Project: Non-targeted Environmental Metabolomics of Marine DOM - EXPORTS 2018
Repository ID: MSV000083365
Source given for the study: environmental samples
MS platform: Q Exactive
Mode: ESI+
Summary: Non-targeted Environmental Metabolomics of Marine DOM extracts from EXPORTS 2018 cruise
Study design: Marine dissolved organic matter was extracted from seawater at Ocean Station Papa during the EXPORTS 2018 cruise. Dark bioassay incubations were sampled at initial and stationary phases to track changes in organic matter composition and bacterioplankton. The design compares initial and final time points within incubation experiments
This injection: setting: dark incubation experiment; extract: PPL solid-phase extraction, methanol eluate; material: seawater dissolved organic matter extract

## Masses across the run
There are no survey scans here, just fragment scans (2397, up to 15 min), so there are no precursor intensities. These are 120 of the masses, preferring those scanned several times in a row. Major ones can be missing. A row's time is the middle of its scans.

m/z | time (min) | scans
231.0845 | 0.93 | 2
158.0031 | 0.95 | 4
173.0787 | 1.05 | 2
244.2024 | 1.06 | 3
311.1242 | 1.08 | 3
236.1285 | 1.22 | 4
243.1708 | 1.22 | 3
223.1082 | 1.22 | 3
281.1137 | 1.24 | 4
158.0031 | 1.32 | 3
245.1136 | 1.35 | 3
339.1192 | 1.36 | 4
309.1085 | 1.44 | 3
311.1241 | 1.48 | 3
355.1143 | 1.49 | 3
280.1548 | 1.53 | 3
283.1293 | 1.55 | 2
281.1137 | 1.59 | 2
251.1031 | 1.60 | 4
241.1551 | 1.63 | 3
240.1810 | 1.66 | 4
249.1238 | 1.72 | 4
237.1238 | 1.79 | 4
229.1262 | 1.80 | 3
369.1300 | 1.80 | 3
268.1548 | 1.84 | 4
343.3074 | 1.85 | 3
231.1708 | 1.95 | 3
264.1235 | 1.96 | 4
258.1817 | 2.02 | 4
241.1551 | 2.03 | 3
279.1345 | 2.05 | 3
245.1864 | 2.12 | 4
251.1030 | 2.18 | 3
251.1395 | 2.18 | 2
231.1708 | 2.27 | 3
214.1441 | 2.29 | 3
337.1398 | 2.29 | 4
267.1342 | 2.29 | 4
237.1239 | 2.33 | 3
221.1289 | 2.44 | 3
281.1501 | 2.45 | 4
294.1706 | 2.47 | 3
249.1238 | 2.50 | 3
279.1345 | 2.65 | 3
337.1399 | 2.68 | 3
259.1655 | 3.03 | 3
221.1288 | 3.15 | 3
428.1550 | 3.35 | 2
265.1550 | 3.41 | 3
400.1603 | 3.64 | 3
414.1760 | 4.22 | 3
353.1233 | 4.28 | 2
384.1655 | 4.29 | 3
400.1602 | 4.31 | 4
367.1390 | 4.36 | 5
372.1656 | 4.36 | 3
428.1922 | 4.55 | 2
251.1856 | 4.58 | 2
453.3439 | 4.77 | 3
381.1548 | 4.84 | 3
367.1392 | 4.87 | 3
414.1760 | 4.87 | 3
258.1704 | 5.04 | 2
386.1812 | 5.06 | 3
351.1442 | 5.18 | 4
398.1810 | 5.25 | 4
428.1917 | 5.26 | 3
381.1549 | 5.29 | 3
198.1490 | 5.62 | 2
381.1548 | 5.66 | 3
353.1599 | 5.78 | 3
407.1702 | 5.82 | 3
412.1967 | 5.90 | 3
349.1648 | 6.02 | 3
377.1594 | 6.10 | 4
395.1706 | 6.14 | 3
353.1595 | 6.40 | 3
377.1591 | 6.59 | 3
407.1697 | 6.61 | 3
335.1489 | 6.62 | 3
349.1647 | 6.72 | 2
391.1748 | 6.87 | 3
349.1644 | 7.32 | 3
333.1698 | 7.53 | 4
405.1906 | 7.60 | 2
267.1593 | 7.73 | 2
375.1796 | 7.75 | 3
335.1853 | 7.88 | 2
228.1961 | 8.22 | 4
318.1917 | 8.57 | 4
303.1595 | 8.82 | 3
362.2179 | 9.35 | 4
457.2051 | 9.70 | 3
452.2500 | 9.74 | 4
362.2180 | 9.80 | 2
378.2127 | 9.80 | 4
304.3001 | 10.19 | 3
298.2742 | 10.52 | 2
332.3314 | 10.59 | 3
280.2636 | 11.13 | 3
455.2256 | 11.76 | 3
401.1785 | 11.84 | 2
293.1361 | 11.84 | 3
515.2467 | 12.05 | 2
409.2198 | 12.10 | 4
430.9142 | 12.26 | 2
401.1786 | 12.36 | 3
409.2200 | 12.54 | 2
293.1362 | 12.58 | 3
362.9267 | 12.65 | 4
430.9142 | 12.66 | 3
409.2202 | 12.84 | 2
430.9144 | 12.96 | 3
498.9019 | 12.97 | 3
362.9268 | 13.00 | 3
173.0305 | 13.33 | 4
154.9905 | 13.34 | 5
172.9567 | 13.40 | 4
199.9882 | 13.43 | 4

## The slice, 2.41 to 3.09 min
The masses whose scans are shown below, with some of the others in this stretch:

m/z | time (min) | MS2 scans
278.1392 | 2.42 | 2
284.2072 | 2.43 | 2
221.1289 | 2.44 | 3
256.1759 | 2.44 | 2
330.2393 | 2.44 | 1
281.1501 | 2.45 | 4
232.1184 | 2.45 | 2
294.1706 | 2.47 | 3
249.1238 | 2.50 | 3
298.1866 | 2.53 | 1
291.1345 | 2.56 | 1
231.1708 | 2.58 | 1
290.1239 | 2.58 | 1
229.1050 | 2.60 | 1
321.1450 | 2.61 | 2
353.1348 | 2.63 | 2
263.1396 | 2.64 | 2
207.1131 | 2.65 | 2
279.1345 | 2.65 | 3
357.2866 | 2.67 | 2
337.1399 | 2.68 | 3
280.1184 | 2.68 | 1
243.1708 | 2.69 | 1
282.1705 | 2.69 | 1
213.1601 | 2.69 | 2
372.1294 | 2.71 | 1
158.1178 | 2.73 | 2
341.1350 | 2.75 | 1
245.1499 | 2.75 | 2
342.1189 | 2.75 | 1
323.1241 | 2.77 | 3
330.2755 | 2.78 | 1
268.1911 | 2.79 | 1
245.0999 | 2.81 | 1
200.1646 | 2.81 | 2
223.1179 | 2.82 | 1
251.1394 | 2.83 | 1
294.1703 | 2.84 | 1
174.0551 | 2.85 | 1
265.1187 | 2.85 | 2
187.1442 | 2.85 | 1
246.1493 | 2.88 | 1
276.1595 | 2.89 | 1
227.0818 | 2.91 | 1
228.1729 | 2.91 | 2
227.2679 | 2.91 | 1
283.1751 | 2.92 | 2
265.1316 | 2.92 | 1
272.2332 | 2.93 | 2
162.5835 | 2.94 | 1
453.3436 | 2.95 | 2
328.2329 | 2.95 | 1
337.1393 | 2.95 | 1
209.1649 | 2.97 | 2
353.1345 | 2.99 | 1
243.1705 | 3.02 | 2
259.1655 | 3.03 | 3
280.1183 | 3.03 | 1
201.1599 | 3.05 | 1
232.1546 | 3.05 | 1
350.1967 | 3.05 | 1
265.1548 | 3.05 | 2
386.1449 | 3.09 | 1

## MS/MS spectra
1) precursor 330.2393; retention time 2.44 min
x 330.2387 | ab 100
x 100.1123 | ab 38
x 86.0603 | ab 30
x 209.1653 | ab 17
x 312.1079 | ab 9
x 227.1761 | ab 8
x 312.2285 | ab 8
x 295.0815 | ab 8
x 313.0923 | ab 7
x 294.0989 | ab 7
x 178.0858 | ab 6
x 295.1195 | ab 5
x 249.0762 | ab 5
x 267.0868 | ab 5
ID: C16H32N3O4+; most likely C16H31N3O4 as [M+H]+. No structure assigned. This scan alone may not settle the call.
Peaks: 86.0603 = C4H8NO+ | 100.1123 = C6H14N+ | 178.0858 = C10H12NO2+ | 209.1653 = C12H21N2O+ | 227.1761 = C12H23N2O2+ | 312.2285 = C16H30N3O3+ loss of H2O | 330.2387 = C16H32N3O4+ precursor

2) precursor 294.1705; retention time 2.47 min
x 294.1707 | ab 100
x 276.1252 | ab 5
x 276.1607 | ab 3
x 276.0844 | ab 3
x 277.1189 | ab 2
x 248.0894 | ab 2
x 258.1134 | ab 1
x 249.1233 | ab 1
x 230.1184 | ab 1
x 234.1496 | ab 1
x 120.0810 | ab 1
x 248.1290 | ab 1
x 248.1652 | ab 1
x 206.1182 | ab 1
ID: Ion formula probably C16H24NO4+.

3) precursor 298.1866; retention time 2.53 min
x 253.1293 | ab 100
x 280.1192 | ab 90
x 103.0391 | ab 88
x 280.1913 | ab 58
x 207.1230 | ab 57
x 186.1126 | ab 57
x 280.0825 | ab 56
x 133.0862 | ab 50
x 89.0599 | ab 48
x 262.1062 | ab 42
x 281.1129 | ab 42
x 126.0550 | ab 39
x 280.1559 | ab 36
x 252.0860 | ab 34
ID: The ion is C12H28NO7+.

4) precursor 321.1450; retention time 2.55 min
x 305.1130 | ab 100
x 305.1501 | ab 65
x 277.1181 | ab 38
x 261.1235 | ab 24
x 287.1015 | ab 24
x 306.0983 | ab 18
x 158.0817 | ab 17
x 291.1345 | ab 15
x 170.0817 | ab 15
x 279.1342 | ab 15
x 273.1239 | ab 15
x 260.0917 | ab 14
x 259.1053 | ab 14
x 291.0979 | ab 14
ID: The ion is C16H21N2O5+. This scan alone may not settle the call.
Peaks: 158.0817 = C7H12NO3+ | 170.0817 = C8H12NO3+ | 260.0917 = C14H14NO4+ loss of C2H7NO | 261.1235 = C14H17N2O3+ loss of C2H4O2 | 273.1239 = C15H17N2O3+ loss of CH4O2 | 277.1181 = C14H17N2O4+ loss of C2H4O | 279.1342 = C14H19N2O4+ loss of C2H2O | 291.0979 = C14H15N2O5+ loss of C2H6 | 291.1345 = C15H19N2O4+ loss of CH2O | 305.1130 = C15H17N2O5+ loss of CH4

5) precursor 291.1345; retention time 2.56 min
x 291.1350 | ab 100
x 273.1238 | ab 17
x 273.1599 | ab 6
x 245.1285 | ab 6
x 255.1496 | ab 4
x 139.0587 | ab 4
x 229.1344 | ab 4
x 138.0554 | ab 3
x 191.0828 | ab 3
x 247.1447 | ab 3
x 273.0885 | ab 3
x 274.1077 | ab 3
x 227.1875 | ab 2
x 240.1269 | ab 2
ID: Ion formula probably C15H19N2O4+.
Peaks: 138.0554 = C7H8NO2+ | 229.1344 = C14H17N2O+ loss of CH2O3 | 245.1285 = C14H17N2O2+ loss of CH2O2 | 247.1447 = C14H19N2O2+ loss of CO2 | 273.1238 = C15H17N2O3+ loss of H2O | 274.1077 = C15H16NO4+ loss of NH3 | 291.1350 = C15H19N2O4+ precursor

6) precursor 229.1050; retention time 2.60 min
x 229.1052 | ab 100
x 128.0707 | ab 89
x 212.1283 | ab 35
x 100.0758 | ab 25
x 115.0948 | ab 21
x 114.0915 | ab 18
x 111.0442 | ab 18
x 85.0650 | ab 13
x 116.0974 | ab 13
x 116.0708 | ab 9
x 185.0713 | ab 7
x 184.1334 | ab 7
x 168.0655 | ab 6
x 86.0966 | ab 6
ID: Ion formula probably C9H18NaO5+. This spectrum alone may not be enough to confirm it. Some main peaks are unassigned, so the spectrum may be mixed.

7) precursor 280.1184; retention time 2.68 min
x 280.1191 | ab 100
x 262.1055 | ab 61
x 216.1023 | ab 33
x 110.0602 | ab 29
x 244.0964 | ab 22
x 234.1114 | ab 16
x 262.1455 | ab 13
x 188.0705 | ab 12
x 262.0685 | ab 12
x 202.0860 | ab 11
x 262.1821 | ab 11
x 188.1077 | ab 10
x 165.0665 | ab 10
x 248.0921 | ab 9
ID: The ion is C14H18NO5+. This scan alone may not settle the call.

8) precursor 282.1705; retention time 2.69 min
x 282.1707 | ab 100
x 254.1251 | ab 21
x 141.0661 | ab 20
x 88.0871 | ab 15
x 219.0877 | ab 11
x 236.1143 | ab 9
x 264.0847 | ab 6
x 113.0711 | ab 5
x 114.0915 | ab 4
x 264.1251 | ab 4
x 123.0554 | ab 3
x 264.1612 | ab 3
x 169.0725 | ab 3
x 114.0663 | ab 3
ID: Ion formula probably C15H24NO4+. This scan alone may not settle the call.

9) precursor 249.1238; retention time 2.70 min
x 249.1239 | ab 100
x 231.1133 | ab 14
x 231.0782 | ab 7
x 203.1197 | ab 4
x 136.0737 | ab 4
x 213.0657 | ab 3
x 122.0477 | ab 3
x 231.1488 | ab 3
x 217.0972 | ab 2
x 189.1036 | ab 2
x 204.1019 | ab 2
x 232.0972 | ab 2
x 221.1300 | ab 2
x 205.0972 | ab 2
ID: Ion formula probably C13H17N2O3+.
Peaks: 122.0477 = C6H6N2O+• | 204.1019 = C12H14NO2+ loss of CH3NO | 205.0972 = C11H13N2O2+ loss of C2H4O | 217.0972 = C12H13N2O2+ loss of CH4O | 231.1133 = C13H15N2O2+ loss of H2O | 232.0972 = C13H14NO3+ loss of NH3 | 249.1239 = C13H17N2O3+ precursor

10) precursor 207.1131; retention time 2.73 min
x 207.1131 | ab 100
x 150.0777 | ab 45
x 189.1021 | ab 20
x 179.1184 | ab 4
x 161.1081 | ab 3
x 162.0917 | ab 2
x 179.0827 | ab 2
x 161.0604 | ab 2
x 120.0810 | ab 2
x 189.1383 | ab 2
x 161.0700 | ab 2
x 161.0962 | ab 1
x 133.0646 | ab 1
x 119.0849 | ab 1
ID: The ion is C11H15N2O2+.

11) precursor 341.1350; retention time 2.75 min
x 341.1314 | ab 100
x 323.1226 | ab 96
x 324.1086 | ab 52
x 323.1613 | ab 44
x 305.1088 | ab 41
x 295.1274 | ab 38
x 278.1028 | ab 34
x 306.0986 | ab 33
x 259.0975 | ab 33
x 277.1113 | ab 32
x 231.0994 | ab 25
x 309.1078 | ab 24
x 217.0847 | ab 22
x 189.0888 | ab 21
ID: The ion is C15H21N2O7+.

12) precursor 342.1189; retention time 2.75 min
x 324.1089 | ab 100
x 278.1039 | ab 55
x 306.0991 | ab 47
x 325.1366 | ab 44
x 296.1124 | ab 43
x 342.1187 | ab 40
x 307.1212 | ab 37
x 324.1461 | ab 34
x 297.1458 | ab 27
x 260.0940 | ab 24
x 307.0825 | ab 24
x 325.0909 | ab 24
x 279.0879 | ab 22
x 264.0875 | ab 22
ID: C15H20NO8+; most likely C15H19NO8 as [M+H]+. No structure assigned.
Peaks: 264.0875 = C13H14NO5+ loss of C2H6O3 | 296.1124 = C14H18NO6+ loss of CH2O2 | 307.0825 = C15H15O7+ loss of H2O + NH3 | 324.1089 = C15H18NO7+ loss of H2O | 342.1187 = C15H20NO8+ precursor

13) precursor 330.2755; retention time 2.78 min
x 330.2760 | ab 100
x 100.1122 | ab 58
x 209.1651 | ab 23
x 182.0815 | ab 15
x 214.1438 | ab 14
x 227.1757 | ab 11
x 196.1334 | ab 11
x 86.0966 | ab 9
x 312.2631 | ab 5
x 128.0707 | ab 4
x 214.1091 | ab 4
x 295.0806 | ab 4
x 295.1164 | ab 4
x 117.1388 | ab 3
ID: C17H36N3O3+; most likely C17H35N3O3 as [M+H]+. No structure assigned.
Peaks: 86.0966 = C5H12N+ | 100.1122 = C6H14N+ | 117.1388 = C6H17N2+ | 128.0707 = C6H10NO2+ | 214.1438 = C11H20NO3+ | 227.1757 = C12H23N2O2+ | 330.2760 = C17H36N3O3+ precursor

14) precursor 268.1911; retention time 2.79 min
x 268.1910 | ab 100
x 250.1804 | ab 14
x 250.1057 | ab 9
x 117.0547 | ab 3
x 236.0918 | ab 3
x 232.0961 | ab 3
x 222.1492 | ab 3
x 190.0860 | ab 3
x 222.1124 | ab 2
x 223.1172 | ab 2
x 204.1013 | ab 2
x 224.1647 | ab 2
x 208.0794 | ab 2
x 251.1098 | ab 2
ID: Ion formula probably C15H26NO3+.

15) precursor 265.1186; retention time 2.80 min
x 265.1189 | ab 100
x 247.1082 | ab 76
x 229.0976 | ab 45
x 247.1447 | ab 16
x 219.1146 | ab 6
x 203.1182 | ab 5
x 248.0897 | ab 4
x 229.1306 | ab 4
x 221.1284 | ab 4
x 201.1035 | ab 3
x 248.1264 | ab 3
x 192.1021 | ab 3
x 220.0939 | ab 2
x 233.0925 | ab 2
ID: C13H17N2O4+; most likely C13H16N2O4 as [M+H]+. No structure assigned.
Peaks: 203.1182 = C12H15N2O+ loss of CH2O3 | 221.1284 = C12H17N2O2+ loss of CO2 | 229.0976 = C13H13N2O2+ loss of 2 H2O | 247.1082 = C13H15N2O3+ loss of H2O | 265.1189 = C13H17N2O4+ precursor

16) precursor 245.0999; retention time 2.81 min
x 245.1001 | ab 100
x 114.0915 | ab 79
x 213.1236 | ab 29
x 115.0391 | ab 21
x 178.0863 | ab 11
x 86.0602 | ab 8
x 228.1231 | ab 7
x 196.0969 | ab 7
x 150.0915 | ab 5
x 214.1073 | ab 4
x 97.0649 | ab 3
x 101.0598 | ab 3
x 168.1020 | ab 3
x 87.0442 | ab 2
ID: The ion is C9H18NaO6+. This ion alone may not settle the call.

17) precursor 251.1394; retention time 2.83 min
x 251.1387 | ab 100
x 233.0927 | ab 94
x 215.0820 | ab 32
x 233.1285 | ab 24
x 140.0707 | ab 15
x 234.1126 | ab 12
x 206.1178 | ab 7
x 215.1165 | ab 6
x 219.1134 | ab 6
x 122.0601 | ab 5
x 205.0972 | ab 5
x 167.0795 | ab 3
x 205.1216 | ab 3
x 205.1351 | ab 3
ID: C13H19N2O3+; most likely C13H18N2O3 as [M+H]+. No structure assigned.

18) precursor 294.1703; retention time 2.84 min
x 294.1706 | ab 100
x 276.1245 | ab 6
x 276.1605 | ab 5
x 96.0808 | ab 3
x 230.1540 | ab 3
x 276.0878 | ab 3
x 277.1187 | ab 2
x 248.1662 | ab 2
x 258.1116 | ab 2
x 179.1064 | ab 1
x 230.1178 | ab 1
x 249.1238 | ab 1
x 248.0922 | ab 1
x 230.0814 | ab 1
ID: The ion is C16H24NO4+.
Peaks: 96.0808 = C6H10N+ | 179.1064 = C11H15O2+ | 230.1178 = C14H16NO2+ | 230.1540 = C15H20NO+ loss of CH2O2 + H2O | 276.1605 = C16H22NO3+ loss of H2O | 294.1706 = C16H24NO4+ precursor

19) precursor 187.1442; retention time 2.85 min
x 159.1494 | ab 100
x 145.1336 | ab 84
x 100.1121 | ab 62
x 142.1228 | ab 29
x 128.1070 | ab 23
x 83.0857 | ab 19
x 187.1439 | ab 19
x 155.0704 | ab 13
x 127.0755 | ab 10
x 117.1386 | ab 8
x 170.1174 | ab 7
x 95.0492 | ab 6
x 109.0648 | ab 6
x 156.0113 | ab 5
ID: [M+H]+ of C9H18N2O2; best candidate, uncertain: N-(6-formamidohexyl)acetamide, CC(=O)NCCCCCCNC=O. Class: Carboxylic acids and derivatives.
Peaks: 83.0857 = C6H11+ | 95.0492 = C6H7O+ | 100.1121 = C6H14N+ loss of C3H5NO2 | 109.0648 = C7H9O+ | 117.1386 = C6H17N2+ loss of C3H2O2 | 127.0755 = C7H11O2+ loss of C2H8N2 | 128.1070 = C7H14NO+ loss of C2H5NO | 142.1228 = C8H16NO+ loss of CH3NO | 145.1336 = C7H17N2O+ loss of C2H2O | 159.1494 = C8H19N2O+ loss of CO | 170.1174 = C9H16NO2+ loss of NH3 | 187.1439 = C9H19N2O2+ precursor
Possible structures for C9H18N2O2 [M+H]+ (probability): N-(6-formamidohexyl)acetamide, CC(=O)NCCCCCCNC=O, p=0.64 | not listed, p=0.36

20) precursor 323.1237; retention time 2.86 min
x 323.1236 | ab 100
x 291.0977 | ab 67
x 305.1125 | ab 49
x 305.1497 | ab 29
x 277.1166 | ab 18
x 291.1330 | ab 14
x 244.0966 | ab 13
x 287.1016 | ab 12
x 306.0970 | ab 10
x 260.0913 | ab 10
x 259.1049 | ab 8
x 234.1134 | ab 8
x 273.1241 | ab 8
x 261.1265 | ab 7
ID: The ion is C15H19N2O6+.

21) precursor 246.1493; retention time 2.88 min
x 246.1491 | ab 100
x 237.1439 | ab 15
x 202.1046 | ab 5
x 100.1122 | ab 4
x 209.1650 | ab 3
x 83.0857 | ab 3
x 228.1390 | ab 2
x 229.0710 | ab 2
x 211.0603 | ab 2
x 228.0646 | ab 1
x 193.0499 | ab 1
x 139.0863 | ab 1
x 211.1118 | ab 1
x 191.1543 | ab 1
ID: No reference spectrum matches. No confident formula. Precursor loses H2O to 228.1390. Low-mass fragments fit 100.1122 C6H14N+, 83.0857 C6H11+.

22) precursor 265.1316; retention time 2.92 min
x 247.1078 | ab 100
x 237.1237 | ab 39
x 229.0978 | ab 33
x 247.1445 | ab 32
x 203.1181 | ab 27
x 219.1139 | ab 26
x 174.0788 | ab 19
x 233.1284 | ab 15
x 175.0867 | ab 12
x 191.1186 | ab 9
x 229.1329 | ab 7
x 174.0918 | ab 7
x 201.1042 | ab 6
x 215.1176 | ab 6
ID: The ion is C12H22KN2O2+. This ion alone may not settle the call.

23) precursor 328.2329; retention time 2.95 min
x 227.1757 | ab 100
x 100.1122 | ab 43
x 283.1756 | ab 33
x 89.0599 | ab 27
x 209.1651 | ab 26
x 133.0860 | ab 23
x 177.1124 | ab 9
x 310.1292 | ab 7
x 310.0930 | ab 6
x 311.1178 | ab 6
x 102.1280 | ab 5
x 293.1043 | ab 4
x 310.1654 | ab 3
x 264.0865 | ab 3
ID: The ion is C14H34NO7+. This scan alone may not settle the call. Some main peaks are unassigned, so the spectrum may be mixed.

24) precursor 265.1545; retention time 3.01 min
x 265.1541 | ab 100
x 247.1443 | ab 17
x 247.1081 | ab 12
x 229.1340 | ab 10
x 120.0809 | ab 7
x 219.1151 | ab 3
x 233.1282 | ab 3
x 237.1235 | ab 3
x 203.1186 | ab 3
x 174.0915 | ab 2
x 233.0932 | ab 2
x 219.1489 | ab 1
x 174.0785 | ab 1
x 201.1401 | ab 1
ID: The ion is C14H21N2O3+. Class: Carboxylic acids and derivatives.
Peaks: 120.0809 = C8H10N+ | 174.0915 = C11H12NO+ loss of C3H9NO2 | 203.1186 = C12H15N2O+ loss of C2H6O2 | 219.1489 = C13H19N2O+ loss of CH2O2 | 229.1340 = C14H17N2O+ loss of 2 H2O | 233.1282 = C13H17N2O2+ loss of CH4O | 237.1235 = C12H17N2O3+ loss of C2H4 | 247.1443 = C14H19N2O2+ loss of H2O | 265.1541 = C14H21N2O3+ precursor

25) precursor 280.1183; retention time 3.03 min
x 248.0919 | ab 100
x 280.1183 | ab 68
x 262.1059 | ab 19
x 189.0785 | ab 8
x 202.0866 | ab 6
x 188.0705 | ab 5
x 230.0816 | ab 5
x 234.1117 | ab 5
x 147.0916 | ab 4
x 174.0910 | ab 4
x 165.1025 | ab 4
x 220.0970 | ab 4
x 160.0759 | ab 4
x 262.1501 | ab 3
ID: The ion is C14H18NO5+.
Peaks: 174.0910 = C11H12NO+ | 188.0705 = C11H10NO2+ loss of C3H8O3 | 202.0866 = C12H12NO2+ loss of C2H6O3 | 220.0970 = C12H14NO3+ loss of C2H4O2 | 230.0816 = C13H12NO3+ | 234.1117 = C13H16NO3+ loss of CH2O2 | 248.0919 = C13H14NO4+ loss of CH4O | 280.1183 = C14H18NO5+ precursor

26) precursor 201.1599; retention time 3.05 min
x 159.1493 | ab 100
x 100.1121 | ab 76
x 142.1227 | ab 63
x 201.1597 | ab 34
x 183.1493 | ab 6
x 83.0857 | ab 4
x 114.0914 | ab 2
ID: Putatively N,n'-diacetyl-1,6-diaminohexane (C10H20N2O2, [M+H]+): C(CCCCNC(C)=O)CNC(C)=O. (Organic acids and derivatives > Carboxylic acids and derivatives).
Peaks: 83.0857 = C6H11+ | 100.1121 = C6H14N+ | 142.1227 = C8H16NO+ (*CCCCCCNC(C)=O) | 159.1493 = C8H19N2O+ loss of C2H2O | 183.1493 = C10H19N2O+ loss of H2O | 201.1597 = C10H21N2O2+ precursor

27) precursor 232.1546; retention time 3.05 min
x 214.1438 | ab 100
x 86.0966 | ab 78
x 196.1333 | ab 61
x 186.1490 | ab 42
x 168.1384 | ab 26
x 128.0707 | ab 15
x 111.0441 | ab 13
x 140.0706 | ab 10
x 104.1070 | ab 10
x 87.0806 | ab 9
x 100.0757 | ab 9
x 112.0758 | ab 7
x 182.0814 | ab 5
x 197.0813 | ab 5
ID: The ion is C11H22NO4+.
Peaks: 86.0966 = C5H12N+ | 87.0806 = C5H11O+ | 100.0757 = C5H10NO+ | 104.1070 = C5H14NO+ | 111.0441 = C6H7O2+ | 112.0758 = C6H10NO+ | 128.0707 = C6H10NO2+ | 168.1384 = C10H18NO+ loss of CH2O2 + H2O | 186.1490 = C10H20NO2+ loss of CH2O2 | 196.1333 = C11H18NO2+ loss of 2 H2O | 214.1438 = C11H20NO3+ loss of H2O

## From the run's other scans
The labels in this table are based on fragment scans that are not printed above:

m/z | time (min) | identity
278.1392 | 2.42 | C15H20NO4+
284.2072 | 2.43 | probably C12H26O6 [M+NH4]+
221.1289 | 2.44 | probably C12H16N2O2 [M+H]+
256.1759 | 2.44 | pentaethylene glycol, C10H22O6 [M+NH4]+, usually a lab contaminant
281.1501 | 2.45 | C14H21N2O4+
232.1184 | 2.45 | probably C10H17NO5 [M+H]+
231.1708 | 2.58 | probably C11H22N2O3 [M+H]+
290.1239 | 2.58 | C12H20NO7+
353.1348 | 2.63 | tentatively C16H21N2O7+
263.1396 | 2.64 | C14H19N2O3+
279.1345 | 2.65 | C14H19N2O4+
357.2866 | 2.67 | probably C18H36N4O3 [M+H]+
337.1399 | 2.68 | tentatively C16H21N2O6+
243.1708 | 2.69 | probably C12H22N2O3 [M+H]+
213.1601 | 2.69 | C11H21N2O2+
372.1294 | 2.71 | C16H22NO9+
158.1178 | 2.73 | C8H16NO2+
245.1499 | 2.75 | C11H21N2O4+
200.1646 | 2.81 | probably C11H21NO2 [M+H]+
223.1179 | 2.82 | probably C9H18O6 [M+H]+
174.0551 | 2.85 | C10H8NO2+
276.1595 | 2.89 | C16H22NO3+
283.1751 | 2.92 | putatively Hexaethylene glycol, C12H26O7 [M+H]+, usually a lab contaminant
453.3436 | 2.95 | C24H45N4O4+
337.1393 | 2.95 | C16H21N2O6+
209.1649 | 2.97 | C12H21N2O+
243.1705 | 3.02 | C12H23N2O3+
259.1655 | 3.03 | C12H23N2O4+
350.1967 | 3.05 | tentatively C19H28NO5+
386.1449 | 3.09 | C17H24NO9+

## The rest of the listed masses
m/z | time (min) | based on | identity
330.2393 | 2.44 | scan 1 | probably C16H31N3O4 [M+H]+
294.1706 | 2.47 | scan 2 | tentatively C16H24NO4+
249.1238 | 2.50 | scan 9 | tentatively C13H17N2O3+
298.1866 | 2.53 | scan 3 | probably C12H28NO7+
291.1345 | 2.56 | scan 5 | tentatively C15H19N2O4+
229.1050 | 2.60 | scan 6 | tentatively C9H18NaO5+ (the spectrum may be mixed)
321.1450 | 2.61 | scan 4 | probably C16H21N2O5+
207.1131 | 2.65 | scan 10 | probably C11H15N2O2+
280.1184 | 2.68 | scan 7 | probably C14H18NO5+
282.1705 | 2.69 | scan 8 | tentatively C15H24NO4+
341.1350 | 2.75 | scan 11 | probably C15H21N2O7+
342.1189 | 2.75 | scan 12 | probably C15H19NO8 [M+H]+
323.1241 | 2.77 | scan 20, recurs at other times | probably C15H19N2O6+ (perhaps background, or a peak's tail)
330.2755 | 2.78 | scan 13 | probably C17H35N3O3 [M+H]+
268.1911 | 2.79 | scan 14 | tentatively C15H26NO3+
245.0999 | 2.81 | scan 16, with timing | probably [M+Na]+ of the molecule that gives 223.1179 (C9H18O6)
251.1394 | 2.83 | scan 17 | probably C13H18N2O3 [M+H]+
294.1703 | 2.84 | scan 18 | C16H24NO4+
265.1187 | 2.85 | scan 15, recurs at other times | probably C13H16N2O4 [M+H]+ (perhaps background, or a peak's tail)
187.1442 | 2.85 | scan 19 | tentatively N-(6-formamidohexyl)acetamide, C9H18N2O2 [M+H]+
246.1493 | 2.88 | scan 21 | unknown
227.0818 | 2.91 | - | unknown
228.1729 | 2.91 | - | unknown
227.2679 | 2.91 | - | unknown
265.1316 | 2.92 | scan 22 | probably C12H22KN2O2+
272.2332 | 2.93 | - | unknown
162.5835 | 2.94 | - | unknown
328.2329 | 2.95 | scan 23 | probably C14H34NO7+ (the spectrum may be mixed)
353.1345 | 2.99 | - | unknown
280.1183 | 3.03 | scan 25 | C14H18NO5+
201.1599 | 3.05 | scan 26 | putatively N,n'-diacetyl-1,6-diaminohexane, C10H20N2O2 [M+H]+
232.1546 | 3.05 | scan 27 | C11H22NO4+
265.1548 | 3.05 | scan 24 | C14H21N2O3+

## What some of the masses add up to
- At 2.82 min, 2 masses probably come from one molecule, C9H18O6: 223.1179 [M+H]+ and 245.0999 [M+Na]+.